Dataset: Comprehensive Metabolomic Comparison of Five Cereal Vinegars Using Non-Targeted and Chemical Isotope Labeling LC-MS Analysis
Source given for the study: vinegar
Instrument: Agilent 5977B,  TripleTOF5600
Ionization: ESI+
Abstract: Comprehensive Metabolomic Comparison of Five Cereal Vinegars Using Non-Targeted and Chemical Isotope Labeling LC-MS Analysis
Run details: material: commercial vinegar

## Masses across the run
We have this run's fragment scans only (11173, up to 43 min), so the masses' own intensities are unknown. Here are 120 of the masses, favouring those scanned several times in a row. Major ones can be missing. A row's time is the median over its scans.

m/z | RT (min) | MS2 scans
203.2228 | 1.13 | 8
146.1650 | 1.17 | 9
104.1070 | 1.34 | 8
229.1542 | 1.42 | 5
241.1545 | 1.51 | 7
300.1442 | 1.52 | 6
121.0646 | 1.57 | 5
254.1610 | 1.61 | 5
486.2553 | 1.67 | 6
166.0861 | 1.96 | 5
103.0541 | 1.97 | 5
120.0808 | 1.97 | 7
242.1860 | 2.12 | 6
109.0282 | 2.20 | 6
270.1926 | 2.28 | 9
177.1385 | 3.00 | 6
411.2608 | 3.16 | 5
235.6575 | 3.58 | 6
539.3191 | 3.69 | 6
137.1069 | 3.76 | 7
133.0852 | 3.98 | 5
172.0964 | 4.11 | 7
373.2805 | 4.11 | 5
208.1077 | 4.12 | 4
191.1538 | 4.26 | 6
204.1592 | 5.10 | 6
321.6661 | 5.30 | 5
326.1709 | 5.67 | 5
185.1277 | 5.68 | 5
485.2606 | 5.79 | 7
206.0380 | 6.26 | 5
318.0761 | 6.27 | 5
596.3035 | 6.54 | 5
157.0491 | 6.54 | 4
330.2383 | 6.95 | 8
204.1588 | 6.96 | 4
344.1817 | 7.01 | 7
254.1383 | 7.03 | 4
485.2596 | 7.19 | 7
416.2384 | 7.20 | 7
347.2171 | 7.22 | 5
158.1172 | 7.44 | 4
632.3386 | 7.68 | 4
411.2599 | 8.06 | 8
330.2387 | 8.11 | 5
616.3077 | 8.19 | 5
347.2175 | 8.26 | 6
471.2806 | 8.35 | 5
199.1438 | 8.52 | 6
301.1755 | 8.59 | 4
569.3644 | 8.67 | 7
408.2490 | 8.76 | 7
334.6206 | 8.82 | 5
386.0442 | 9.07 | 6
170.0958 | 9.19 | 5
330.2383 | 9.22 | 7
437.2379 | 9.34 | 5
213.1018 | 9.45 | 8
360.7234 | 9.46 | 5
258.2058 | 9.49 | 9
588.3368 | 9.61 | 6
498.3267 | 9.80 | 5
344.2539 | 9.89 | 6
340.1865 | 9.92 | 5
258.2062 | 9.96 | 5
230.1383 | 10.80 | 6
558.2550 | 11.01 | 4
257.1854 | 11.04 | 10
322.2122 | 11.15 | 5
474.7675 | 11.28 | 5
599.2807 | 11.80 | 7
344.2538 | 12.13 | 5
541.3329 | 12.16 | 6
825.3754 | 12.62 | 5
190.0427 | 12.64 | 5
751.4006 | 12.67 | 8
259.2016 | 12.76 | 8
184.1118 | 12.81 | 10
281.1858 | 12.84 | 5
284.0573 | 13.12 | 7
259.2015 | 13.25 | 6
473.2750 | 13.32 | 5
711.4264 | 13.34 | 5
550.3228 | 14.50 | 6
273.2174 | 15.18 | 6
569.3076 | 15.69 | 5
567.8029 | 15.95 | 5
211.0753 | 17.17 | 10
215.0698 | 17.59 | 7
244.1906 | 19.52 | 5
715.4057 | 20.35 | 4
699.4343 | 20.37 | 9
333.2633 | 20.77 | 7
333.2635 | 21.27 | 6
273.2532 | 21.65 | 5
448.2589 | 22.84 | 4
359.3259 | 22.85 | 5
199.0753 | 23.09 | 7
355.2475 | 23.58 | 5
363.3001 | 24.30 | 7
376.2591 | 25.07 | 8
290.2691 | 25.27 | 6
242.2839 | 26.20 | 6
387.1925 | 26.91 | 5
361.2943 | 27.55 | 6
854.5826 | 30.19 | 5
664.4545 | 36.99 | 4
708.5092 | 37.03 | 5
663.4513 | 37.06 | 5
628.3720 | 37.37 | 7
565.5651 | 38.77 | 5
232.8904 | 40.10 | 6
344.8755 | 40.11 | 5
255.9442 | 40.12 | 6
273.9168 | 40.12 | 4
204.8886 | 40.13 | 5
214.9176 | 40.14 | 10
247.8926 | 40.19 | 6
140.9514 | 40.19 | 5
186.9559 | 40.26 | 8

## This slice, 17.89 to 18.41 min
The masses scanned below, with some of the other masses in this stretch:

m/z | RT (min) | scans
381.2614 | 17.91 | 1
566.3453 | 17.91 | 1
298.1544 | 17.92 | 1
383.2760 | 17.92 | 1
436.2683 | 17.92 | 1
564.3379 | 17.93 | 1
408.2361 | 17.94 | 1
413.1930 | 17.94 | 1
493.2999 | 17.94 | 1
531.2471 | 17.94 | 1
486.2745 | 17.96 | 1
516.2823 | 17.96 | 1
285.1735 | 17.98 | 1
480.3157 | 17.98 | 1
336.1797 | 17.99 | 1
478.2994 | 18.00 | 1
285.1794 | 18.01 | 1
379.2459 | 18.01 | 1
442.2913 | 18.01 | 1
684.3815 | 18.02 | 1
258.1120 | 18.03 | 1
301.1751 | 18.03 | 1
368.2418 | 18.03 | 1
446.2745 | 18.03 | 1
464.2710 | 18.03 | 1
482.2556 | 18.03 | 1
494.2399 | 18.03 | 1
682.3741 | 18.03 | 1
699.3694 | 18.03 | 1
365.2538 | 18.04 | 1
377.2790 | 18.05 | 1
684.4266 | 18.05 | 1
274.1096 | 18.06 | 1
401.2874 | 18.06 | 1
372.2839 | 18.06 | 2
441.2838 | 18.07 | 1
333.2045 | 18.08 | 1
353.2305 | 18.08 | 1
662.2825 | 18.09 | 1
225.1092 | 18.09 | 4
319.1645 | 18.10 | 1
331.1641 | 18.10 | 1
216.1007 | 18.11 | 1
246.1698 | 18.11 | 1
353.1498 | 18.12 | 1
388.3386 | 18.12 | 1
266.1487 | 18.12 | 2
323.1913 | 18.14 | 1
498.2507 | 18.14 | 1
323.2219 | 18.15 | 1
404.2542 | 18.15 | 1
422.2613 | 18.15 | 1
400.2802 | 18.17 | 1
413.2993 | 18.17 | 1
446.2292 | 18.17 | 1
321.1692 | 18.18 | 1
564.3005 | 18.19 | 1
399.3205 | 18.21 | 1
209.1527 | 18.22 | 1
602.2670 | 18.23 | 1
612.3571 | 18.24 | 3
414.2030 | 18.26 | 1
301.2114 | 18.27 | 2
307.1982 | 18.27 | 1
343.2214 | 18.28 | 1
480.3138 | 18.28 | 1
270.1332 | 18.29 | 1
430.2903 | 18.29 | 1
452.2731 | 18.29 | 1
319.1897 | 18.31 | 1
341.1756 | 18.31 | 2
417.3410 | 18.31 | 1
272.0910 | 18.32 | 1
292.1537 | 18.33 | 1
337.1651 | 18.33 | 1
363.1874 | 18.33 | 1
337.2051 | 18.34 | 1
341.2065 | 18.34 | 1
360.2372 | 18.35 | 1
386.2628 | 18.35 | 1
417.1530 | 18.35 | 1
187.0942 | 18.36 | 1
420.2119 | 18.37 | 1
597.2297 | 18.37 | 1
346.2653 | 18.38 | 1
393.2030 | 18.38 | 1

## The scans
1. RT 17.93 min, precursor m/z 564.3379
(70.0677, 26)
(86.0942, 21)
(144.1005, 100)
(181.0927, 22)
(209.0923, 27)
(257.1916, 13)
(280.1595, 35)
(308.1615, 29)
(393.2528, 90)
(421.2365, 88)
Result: C28H46N5O7+; most likely C28H45N5O7 as [M+H]+. No structure assigned. Class: Polypeptides.
Assigned peaks:
181.0927: C4H13N4O4+
209.0923: C10H13N2O3+
257.1916: C18H25O+
280.1595: C18H20N2O+•
308.1615: C15H22N3O4+

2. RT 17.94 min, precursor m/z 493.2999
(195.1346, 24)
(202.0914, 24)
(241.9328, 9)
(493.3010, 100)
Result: Tentative composition C24H45O10+. Another ion of the same compound would help confirm this.

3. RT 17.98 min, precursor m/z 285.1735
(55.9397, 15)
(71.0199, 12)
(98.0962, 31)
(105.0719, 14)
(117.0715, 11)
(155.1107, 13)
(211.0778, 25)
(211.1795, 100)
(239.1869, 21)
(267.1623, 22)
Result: Formula candidates: C13H25N4OS+ 0.14. By mass alone: 98.0962 C6H12N+.

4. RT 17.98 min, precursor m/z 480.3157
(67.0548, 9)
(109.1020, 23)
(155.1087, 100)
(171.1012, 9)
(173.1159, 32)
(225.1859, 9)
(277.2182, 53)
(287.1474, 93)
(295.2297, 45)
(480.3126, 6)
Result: C23H46NO9+; most likely C23H42O9 as [M+NH4]+. No structure assigned. Much of the strong signal is not assigned to this ion.

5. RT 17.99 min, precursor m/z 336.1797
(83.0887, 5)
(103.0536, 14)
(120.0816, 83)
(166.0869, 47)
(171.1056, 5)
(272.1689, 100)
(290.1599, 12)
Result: C18H26NO5+; most likely C18H25NO5 as [M+H]+. No structure assigned.
Assigned peaks:
103.0536: C8H7+
120.0816: C8H10N+
166.0869: C9H12NO2+
Ranked candidates for C18H25NO5 [M+H]+:
9-[[(1S)-1-carboxy-2-phenylethyl]amino]-9-oxononanoic acid, O=C(O)CCCCCCCC(=O)NC(Cc1ccccc1)C(=O)O (in silico) 0.21
not listed 0.79

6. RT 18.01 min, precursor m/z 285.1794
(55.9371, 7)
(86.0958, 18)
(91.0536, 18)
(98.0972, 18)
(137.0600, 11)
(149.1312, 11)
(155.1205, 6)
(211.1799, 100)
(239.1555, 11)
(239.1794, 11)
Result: Formula candidates: C14H25N2O4+ 0.30. Neutral losses: C2H2O3 to 211.1799. By mass alone: 98.0972 C6H12N+, 86.0958 C5H12N+.

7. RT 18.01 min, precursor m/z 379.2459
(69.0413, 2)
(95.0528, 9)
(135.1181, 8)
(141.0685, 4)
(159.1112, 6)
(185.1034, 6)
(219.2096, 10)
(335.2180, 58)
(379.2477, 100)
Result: Tentatively PGF1alpha (LMFA03010137), CCCCCC(O)C=CC1C(O)CC(O)C1CCCCCCC(=O)O (C20H36O5, [M+Na]+).
Assigned peaks:
135.1181: C10H15+
335.2180: C18H32NaO4+ loss of C2H4O
379.2477: C20H36NaO5+ precursor

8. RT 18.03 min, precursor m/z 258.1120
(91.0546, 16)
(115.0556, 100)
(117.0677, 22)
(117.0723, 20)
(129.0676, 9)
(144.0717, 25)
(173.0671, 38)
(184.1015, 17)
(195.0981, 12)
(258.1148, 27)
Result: Tentative composition C15H16NO3+.

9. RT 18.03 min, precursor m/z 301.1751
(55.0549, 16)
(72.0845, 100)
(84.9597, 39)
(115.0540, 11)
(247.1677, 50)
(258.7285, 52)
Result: By mass alone: 115.0540 C9H7+, 55.0549 C4H7+.

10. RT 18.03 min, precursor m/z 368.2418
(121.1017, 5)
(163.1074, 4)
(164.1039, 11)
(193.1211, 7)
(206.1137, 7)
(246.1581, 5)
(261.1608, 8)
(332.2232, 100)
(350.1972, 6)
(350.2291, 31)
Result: Neutral losses: 2 H2O to 332.2232. By mass alone: 121.1017 C9H13+.

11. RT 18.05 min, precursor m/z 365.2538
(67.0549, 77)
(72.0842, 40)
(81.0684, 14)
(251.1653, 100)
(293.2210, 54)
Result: Formula candidates: C19H33N4O3+ 0.20. By mass alone: 67.0549 C5H7+.

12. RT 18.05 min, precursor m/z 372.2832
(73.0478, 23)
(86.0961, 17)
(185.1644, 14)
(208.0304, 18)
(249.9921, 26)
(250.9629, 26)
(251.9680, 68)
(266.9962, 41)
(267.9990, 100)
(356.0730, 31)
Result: Tentative composition C19H38N3O4+. Much of the strong signal is not assigned to this ion.

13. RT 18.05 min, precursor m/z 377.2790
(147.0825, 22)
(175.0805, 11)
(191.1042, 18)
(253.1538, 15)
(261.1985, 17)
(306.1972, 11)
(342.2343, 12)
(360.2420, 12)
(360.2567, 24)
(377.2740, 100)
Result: No annotation.

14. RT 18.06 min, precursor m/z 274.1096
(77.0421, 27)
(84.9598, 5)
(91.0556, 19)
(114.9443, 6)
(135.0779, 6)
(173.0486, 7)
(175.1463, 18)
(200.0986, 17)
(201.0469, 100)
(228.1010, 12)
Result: Formula candidates: C12H20NO4S+ 0.19.

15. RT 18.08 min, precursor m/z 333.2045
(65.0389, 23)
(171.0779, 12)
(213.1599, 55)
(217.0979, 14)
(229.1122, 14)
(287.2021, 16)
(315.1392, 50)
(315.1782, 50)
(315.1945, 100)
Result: Tentative composition C20H29O4+.

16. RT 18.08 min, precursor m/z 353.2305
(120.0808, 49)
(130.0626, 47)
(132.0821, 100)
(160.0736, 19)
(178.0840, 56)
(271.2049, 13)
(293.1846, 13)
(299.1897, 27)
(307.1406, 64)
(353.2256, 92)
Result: By mass alone: 132.0821 C9H10N+, 120.0808 C8H10N+.

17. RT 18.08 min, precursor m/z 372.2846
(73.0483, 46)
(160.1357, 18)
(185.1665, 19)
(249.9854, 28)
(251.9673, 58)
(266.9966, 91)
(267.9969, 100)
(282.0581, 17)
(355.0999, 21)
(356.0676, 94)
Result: Tentative composition C19H38N3O4+. Much of the strong signal is not assigned to this ion.

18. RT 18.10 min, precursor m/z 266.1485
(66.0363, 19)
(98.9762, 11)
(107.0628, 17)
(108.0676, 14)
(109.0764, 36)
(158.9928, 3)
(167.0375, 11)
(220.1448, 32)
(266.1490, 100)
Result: Neutral losses: CH2O2 to 220.1448. By mass alone: 109.0764 C6H9N2+.

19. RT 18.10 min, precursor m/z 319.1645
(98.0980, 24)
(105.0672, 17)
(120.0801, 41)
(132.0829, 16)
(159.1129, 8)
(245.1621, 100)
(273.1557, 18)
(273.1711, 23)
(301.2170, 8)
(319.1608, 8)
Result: C17H23N2O4+; most likely C17H22N2O4 as [M+H]+. No structure assigned.

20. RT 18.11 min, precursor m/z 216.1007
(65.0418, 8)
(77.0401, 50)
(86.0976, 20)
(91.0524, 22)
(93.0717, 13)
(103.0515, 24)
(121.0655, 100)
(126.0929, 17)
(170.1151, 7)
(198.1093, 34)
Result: Tentative composition C13H14NO2+. This spectrum alone may not be enough to confirm it.

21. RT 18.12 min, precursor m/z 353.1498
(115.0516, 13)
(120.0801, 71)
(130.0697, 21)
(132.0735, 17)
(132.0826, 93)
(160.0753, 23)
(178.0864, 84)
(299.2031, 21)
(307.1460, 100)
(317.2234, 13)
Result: C20H21N2O4+; most likely C20H20N2O4 as [M+H]+. No structure assigned.
Assigned peaks:
120.0801: C8H10N+
160.0753: C10H10NO+
178.0864: C10H12NO2+
307.1460: C19H19N2O2+ loss of CH2O2

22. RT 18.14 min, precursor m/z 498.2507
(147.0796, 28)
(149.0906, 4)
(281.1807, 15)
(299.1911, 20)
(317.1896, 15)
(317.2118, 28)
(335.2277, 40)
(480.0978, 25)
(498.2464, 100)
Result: Formula candidates: C25H40NO7S+ 0.16.

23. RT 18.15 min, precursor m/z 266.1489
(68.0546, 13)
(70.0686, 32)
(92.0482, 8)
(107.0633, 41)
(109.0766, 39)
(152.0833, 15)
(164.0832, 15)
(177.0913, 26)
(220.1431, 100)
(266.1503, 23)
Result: C13H20N3O3+; most likely C13H19N3O3 as [M+H]+. No structure assigned. Class: Carboxylic acids and derivatives.
Assigned peaks:
109.0766: C6H9N2+
152.0833: C9H12O2+•
177.0913: C11H13O2+ loss of C2H7N3O
220.1431: C12H18N3O+ loss of CH2O2
266.1503: C13H20N3O3+ precursor
Ranked candidates for C13H19N3O3 [M+H]+:
Cc1cc(C(=O)NC(CC(C)C)C(=O)O)nc(C)n1 0.39
not listed 0.61

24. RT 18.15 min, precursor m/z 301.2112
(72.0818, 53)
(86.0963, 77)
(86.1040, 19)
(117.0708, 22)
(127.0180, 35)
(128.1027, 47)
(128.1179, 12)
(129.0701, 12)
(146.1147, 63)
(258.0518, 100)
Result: Tentative composition C15H29N2O4+.

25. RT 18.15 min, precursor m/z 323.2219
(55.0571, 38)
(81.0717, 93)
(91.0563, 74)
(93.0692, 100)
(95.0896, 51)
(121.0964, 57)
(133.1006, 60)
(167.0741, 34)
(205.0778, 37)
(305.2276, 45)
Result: Tentative composition C19H31O4+.

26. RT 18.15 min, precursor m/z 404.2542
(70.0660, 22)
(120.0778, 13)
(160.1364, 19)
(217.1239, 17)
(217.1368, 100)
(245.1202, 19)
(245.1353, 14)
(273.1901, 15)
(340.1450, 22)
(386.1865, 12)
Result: Tentative composition C20H35N3NaO4+. Another ion of the same compound would help confirm this. Much of the strong signal is not assigned to this ion.

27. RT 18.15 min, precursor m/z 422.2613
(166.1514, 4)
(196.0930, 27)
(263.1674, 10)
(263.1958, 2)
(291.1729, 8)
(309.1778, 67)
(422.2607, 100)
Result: C20H37N3NaO5+; most likely C20H37N3O5 as [M+Na]+. No structure assigned.
Assigned peaks:
196.0930: C5H14N3O5+
309.1778: C14H26N2NaO4+
422.2607: C20H37N3NaO5+ precursor

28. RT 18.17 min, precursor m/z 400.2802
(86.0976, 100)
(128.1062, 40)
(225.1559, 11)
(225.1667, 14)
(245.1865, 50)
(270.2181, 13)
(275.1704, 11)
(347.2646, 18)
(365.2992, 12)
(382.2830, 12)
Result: Elutes with scan 27, and together they fit one molecule, C20H37N3O5, as [M+Na]+ there and [M+H]+ here. The ion is then C20H38N3O5+.
Assigned peaks:
86.0976: C5H12N+
128.1062: C7H14NO+
245.1865: C12H25N2O3+
270.2181: C14H28N3O2+
Ranked candidates for C20H37N3O5 [M+H]+:
CCCCC(NC(=O)C(CC(C)C)NC(=O)C(CC(C)C)NC(C)=O)C(=O)O 0.14
not listed 0.86

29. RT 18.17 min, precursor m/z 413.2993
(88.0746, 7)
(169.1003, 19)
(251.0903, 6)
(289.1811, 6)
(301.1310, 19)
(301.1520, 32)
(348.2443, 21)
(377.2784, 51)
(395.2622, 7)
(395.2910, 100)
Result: Neutral losses: H2O to 395.2910, 2 H2O to 377.2784. By mass alone: 88.0746 C4H10NO+.

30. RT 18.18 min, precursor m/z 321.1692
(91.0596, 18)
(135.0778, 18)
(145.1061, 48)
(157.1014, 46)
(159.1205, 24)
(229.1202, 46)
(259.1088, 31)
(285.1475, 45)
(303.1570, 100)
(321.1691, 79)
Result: Neutral losses: 2 H2O to 285.1475. By mass alone: 157.1014 C12H13+.

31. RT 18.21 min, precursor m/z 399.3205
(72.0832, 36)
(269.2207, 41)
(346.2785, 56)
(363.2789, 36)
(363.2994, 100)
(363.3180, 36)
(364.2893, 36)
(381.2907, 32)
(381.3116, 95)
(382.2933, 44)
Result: Neutral losses: NH3 to 382.2933, H2O to 381.3116, 2 H2O to 363.2994.

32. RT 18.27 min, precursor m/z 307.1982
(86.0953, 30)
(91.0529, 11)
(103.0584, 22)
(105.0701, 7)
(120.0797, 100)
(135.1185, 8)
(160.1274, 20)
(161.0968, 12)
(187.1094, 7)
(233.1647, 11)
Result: By mass alone: 105.0701 C8H9+, 86.0953 C5H12N+.

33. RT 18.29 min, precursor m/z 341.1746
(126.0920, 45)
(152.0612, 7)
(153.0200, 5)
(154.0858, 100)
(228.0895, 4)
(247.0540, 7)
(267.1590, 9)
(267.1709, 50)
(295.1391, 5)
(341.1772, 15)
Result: Tentative composition C21H25O4+. This spectrum alone may not be enough to confirm it. Much of the strong signal is not assigned to this ion.

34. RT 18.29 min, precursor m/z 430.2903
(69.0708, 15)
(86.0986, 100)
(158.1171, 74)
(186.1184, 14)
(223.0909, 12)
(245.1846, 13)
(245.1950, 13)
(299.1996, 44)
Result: C21H40N3O6+; most likely C21H39N3O6 as [M+H]+. No structure assigned.
Assigned peaks:
69.0708: C5H9+
158.1171: C8H16NO2+
245.1846: C12H25N2O3+

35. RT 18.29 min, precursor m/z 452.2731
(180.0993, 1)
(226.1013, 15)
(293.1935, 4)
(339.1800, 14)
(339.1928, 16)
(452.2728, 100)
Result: Elutes with scan 34, and the two masses fit one molecule, C21H39N3O6, as [M+H]+ there and [M+Na]+ here. So this ion is probably C21H39N3NaO6+.

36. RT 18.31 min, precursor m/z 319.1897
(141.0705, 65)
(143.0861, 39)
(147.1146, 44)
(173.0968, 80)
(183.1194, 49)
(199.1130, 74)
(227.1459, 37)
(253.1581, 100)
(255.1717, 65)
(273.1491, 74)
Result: C19H27O4+; most likely C19H26O4 as [M+H]+. No structure assigned.
Assigned peaks:
141.0705: C11H9+
143.0861: C11H11+
173.0968: C12H13O+
199.1130: C14H15O+
253.1581: C18H21O+
273.1491: C17H21O3+ loss of C2H6O

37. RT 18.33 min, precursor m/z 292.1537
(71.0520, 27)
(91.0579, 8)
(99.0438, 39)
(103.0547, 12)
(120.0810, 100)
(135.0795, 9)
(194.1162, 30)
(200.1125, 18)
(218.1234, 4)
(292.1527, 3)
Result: C16H22NO4+; most likely C16H21NO4 as [M+H]+. No structure assigned.
Assigned peaks:
99.0438: C5H7O2+
103.0547: C8H7+
120.0810: C8H10N+
135.0795: C9H11O+
292.1527: C16H22NO4+ precursor
Ranked candidates for C16H21NO4 [M+H]+:
CCOC(=O)C(Cc1ccccc1)NC(=O)CCC(C)=O (in silico) 0.17
not listed 0.83

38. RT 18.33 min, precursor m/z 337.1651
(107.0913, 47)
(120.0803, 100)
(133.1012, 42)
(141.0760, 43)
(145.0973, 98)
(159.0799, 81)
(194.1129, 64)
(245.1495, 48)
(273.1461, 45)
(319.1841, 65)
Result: By mass alone: 133.1012 C10H13+.

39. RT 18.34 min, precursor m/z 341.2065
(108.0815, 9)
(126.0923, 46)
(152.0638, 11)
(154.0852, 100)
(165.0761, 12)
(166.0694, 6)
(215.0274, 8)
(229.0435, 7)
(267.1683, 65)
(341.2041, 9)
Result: By mass alone: 126.0923 C7H12NO+, 108.0815 C7H10N+.

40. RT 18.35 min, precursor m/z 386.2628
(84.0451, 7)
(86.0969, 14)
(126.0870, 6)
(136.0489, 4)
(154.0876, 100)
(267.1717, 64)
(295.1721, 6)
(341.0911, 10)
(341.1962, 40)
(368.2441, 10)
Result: Formula candidates: C19H36N3O5+ 0.09. By mass alone: 154.0876 C8H12NO2+, 86.0969 C5H12N+, 84.0451 C4H6NO+.

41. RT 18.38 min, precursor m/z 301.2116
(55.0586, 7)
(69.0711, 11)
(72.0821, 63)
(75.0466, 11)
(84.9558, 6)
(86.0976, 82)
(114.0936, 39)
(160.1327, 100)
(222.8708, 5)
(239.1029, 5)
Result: Formula candidates: C15H29N2O4+ 0.62. The first would be C15H28N2O4 as [M+H]+. Under C15H29N2O4+: assigned product ions: 160.1327 C8H18NO2+, 86.0976 C5H12N+, 72.0821 C4H10N+, 69.0711 C5H9+.

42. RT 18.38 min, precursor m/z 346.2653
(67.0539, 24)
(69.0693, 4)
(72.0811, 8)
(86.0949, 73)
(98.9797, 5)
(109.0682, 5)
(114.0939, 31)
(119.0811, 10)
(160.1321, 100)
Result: By mass alone: 119.0811 C4H11N2O2+, 72.0811 C4H10N+, 67.0539 C5H7+.

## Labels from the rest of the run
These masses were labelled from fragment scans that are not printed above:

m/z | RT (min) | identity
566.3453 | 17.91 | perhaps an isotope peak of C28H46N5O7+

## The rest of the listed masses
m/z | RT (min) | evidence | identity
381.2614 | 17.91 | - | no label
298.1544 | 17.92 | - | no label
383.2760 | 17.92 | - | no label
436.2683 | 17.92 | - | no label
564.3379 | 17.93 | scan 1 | probably C28H45N5O7 [M+H]+
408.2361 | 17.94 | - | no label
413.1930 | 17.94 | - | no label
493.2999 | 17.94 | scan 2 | tentatively C24H45O10+
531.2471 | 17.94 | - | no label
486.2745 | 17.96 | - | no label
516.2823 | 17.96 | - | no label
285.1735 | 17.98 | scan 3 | no label
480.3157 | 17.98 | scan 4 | probably C23H42O9 [M+NH4]+ (the spectrum may be mixed)
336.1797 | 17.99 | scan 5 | probably C18H25NO5 [M+H]+
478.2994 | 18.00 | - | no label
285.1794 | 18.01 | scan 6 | no label
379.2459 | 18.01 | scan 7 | tentatively PGF1alpha (LMFA03010137), C20H36O5 [M+Na]+
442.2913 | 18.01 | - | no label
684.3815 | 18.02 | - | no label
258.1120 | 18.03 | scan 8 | tentatively C15H16NO3+
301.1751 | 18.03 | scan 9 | no label
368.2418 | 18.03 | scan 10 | no label
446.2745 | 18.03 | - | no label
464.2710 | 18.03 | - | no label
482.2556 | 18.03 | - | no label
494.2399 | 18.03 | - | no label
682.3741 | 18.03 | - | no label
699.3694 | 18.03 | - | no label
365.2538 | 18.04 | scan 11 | no label
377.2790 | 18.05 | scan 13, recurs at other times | no label (perhaps background, or a peak's tail)
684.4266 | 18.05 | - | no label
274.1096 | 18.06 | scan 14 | no label
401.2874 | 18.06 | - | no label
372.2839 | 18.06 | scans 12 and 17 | tentatively C19H38N3O4+ (the spectrum may be mixed)
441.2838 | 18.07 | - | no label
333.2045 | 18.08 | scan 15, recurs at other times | tentatively C20H29O4+ (perhaps background, or a peak's tail)
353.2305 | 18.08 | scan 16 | no label
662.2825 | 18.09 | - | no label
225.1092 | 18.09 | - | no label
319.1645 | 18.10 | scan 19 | probably C17H22N2O4 [M+H]+
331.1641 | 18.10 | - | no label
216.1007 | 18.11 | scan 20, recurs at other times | tentatively C13H14NO2+ (perhaps background, or a peak's tail)
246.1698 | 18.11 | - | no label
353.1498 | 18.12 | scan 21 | probably C20H20N2O4 [M+H]+
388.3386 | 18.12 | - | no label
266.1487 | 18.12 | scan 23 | probably C13H19N3O3 [M+H]+
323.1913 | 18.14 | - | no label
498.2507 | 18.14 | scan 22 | no label
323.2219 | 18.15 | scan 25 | tentatively C19H31O4+
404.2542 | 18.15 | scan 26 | tentatively C20H35N3NaO4+ (the spectrum may be mixed)
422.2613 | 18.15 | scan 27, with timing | probably [M+Na]+ of the molecule that gives 400.2802 (C20H37N3O5)
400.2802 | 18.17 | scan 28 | probably C20H37N3O5 [M+H]+
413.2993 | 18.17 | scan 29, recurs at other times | no label (perhaps background, or a peak's tail)
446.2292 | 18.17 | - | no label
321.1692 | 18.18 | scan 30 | no label
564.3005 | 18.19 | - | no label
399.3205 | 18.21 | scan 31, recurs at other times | no label (perhaps background, or a peak's tail)
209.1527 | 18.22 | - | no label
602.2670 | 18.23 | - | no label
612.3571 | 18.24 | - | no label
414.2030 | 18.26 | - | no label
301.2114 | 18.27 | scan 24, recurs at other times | tentatively C15H29N2O4+ (perhaps background, or a peak's tail)
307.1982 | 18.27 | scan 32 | no label
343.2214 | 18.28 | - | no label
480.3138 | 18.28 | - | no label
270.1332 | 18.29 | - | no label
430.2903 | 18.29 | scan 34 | probably C21H39N3O6 [M+H]+
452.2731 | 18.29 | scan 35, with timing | probably [M+Na]+ of the molecule that gives 430.2903 (C21H39N3O6)
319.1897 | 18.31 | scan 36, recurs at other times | probably C19H26O4 [M+H]+ (perhaps background, or a peak's tail)
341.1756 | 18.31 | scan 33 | tentatively C21H25O4+ (the spectrum may be mixed)
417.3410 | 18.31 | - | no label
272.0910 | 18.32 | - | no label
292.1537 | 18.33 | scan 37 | probably C16H21NO4 [M+H]+
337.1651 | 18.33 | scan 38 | no label
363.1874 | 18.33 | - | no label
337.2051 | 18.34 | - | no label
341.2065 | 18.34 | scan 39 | no label
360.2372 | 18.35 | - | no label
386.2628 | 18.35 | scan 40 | no label
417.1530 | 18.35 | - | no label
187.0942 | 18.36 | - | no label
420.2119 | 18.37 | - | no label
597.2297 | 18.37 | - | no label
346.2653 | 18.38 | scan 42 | no label
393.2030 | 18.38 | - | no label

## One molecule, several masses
- At 18.17 min, 2 masses probably come from one molecule, C20H37N3O5: 400.2802 [M+H]+ and 422.2613 [M+Na]+.
- At 18.29 min, 2 masses probably come from one molecule, C21H39N3O6: 430.2903 [M+H]+ and 452.2731 [M+Na]+.